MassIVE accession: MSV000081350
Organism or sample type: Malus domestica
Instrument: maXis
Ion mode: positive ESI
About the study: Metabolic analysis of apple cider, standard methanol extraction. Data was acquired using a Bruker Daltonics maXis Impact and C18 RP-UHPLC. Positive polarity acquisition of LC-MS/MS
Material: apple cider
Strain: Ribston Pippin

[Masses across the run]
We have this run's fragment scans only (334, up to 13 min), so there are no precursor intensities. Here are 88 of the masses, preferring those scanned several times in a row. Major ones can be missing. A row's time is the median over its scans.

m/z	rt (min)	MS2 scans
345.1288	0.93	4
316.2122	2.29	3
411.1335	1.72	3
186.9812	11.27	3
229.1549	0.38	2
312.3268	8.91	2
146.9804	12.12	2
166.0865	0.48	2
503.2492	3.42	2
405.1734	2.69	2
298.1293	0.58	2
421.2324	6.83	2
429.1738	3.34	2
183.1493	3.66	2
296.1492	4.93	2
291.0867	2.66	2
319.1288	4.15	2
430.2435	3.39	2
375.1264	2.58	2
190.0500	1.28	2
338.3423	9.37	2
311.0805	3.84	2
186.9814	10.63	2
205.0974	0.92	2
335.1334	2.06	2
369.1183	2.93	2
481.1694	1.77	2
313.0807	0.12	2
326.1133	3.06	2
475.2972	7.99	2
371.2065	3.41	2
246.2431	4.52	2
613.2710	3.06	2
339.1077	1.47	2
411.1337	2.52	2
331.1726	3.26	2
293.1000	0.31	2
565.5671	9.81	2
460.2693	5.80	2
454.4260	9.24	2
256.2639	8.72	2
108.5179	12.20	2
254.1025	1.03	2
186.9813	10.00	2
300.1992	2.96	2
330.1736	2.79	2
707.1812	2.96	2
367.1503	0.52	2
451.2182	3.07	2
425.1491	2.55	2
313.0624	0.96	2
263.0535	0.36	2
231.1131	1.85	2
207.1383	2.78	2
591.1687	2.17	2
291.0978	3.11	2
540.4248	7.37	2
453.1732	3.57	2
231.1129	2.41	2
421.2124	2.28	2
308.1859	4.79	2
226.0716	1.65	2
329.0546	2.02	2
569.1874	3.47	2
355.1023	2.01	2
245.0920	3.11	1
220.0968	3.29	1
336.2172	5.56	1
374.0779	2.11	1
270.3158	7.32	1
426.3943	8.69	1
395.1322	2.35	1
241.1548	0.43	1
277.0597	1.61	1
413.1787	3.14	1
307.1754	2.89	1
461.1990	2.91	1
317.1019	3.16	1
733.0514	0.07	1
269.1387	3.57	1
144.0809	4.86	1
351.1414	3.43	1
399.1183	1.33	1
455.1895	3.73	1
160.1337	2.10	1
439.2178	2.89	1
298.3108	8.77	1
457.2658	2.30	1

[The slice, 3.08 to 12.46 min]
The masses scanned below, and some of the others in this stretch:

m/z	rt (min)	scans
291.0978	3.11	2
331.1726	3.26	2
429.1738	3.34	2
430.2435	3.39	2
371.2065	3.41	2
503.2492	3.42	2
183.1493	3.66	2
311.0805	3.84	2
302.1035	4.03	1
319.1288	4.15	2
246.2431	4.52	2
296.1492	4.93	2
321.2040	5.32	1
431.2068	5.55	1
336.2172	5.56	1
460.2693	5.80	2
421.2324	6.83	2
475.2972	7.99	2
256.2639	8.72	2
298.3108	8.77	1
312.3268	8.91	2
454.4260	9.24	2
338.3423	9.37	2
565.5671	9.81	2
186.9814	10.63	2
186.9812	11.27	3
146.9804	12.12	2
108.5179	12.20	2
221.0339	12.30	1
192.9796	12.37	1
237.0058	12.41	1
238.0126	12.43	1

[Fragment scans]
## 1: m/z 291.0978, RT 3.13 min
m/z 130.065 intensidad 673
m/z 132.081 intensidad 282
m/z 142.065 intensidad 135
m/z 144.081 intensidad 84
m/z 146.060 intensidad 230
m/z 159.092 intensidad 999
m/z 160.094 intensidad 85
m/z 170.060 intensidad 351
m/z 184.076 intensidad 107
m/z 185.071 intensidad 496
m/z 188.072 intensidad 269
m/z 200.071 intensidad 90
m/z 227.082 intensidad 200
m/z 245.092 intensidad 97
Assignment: Composition C14H15N2O5+; not identified further. Likely class: Carboxylic acids and derivatives.
Peak formulas, by exact mass: 245.092 = C13H13N2O3+ (loss of CH2O2) | 227.082 = C13H11N2O2+ (loss of CH2O2 + H2O) | 200.071 = C12H10NO2+ (loss of C2H5NO3) | 188.072 = C11H10NO2+ | 185.071 = C11H9N2O+ | 184.076 = C12H10NO+ | 170.060 = C11H8NO+ | 159.092 = C10H11N2+ | 146.060 = C9H8NO+ | 144.081 = C10H10N+ | 142.065 = C10H8N+ | 132.081 = C9H10N+ | 130.065 = C9H8N+

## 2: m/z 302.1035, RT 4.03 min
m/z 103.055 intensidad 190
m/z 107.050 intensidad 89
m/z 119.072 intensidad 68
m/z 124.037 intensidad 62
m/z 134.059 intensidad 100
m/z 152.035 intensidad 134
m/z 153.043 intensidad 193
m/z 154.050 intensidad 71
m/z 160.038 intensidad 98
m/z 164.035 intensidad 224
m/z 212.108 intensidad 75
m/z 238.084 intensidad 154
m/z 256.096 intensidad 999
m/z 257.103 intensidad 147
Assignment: Ion C16H16NO5+, likely [M+H]+ of C16H15NO5; structure open. Likely class: Carboxylic acids and derivatives.
Peak formulas, by exact mass: 256.096 = C15H14NO3+ (loss of CH2O2) | 238.084 = C12H14O5+• | 212.108 = C14H14NO+ (loss of C2H2O4) | 154.050 = C7H8NO3+ | 153.043 = C7H7NO3+• | 152.035 = C7H6NO3+ | 107.050 = C7H7O+ | 103.055 = C8H7+
Structure candidates for C16H15NO5 [M+H]+, most likely first: O=C(O)c1ccc(O)c(NC(Cc2ccccc2)C(=O)O)c1 (0.14) | not listed (0.86)

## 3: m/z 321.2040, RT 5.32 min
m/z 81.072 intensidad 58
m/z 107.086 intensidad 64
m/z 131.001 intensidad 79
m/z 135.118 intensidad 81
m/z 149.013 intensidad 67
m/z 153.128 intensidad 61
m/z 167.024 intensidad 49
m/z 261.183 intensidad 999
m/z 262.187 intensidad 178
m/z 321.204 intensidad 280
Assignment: Ion C17H30NaO4+, likely [M+Na]+ of C17H30O4; structure open.
Peak formulas, by exact mass: 321.204 = precursor | 261.183 = C15H26NaO2+ (loss of C2H4O2) | 153.128 = C10H17O+ | 135.118 = C10H15+ | 107.086 = C8H11+

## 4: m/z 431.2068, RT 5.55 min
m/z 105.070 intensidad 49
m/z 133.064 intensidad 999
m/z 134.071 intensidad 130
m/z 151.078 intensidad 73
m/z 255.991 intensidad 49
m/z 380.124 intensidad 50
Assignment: Ion C24H31O7+, likely [M+H]+ of C24H30O7; structure open. Likely class: Benzene and substituted derivatives.
Peak formulas, by exact mass: 133.064 = C9H9O+ | 105.070 = C8H9+

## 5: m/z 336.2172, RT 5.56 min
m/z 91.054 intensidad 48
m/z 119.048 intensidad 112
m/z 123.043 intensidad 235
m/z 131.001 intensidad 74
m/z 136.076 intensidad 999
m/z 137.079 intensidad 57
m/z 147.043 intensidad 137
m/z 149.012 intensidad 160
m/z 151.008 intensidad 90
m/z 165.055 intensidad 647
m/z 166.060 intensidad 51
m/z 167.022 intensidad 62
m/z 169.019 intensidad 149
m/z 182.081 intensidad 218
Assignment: Neutral formula C19H29NO4 ([M+H]+); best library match C10:0 N-Acyl Tyrosine, SMILES CCCCCCCCCC(=O)NC(Cc1ccc(O)cc1)C(=O)O.
Peak formulas, by exact mass: 182.081 = C9H12NO3+ | 165.055 = C9H9O3+ | 147.043 = C9H7O2+ | 136.076 = C8H10NO+ tyrosine immonium | 123.043 = C7H7O2+ | 91.054 = C7H7+ benzyl/tropylium

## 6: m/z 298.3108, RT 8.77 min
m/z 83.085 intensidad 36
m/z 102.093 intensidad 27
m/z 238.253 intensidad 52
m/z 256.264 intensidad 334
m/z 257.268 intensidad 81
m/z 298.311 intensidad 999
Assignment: Ion C19H40NO+, likely [M+H]+ of C19H39NO; structure open.
Peak formulas, by exact mass: 298.311 = precursor | 256.264 = C16H34NO+ (loss of C3H6) | 238.253 = C16H32N+ (loss of C3H8O) | 83.085 = C6H11+

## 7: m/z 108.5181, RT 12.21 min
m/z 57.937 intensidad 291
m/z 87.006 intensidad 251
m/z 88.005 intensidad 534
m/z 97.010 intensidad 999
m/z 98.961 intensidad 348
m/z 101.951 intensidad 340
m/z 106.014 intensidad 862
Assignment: Likely inorganic or metal-containing ion. A better scan would help confirm this.

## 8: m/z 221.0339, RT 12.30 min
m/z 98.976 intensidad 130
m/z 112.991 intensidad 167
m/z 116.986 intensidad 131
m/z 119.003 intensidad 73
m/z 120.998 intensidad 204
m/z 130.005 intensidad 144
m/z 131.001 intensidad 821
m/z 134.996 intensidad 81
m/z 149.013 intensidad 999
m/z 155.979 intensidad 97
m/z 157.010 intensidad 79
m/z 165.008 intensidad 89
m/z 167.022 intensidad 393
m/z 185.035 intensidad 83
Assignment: Likely calcium adduct ion: CaC6H13O6+.

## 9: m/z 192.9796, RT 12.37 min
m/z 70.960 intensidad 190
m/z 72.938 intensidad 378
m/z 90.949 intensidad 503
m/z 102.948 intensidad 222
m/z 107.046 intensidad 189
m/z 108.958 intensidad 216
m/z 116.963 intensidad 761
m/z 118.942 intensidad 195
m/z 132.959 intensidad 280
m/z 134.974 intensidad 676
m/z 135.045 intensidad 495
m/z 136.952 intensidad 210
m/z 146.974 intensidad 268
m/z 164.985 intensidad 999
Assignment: Likely inorganic or metal-containing ion.

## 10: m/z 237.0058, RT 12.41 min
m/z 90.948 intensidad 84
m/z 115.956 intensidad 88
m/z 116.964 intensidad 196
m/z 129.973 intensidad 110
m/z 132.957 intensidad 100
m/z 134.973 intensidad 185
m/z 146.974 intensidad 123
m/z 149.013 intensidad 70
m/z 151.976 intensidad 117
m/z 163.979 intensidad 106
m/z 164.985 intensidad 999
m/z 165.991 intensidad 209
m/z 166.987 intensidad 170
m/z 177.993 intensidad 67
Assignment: Likely inorganic or metal-containing ion.

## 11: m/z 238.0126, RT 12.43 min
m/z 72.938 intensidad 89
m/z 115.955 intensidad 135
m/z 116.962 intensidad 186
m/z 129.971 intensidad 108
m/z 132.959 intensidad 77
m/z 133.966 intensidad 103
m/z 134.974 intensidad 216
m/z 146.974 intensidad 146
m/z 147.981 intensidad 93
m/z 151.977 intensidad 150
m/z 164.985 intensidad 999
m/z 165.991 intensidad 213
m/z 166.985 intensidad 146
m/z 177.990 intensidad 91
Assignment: Likely inorganic or metal-containing ion.

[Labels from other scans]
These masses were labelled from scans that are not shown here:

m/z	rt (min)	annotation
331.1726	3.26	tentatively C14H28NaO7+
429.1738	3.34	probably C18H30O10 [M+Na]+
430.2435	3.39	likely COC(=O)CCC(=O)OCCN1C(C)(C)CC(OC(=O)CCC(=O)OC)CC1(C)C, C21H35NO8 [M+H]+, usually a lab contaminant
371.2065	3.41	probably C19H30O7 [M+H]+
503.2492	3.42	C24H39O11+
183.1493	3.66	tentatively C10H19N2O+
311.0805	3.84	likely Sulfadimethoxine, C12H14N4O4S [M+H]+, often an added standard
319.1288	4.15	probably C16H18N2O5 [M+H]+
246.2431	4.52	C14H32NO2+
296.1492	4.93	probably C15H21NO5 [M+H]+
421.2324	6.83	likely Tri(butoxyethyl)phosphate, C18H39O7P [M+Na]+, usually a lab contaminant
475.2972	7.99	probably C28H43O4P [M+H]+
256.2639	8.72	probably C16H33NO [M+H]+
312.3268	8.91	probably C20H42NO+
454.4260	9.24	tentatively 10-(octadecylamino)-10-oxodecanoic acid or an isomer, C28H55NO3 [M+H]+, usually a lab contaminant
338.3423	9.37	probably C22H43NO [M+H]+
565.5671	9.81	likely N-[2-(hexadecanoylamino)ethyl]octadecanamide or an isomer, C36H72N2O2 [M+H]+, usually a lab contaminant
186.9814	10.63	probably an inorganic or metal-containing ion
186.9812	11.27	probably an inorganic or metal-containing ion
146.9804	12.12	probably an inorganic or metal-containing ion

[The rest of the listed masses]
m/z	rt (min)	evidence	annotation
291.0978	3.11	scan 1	C14H15N2O5+
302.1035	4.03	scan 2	probably C16H15NO5 [M+H]+
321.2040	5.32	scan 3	probably C17H30O4 [M+Na]+
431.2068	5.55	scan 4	probably C24H30O7 [M+H]+
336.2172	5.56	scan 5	putatively C10:0 N-Acyl Tyrosine, C19H29NO4 [M+H]+
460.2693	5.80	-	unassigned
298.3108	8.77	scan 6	probably C19H39NO [M+H]+
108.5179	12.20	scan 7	probably an inorganic or metal-containing ion
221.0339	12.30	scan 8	probably a calcium adduct ion
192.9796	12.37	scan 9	probably an inorganic or metal-containing ion
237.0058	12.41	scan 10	probably an inorganic or metal-containing ion
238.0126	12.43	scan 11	probably an inorganic or metal-containing ion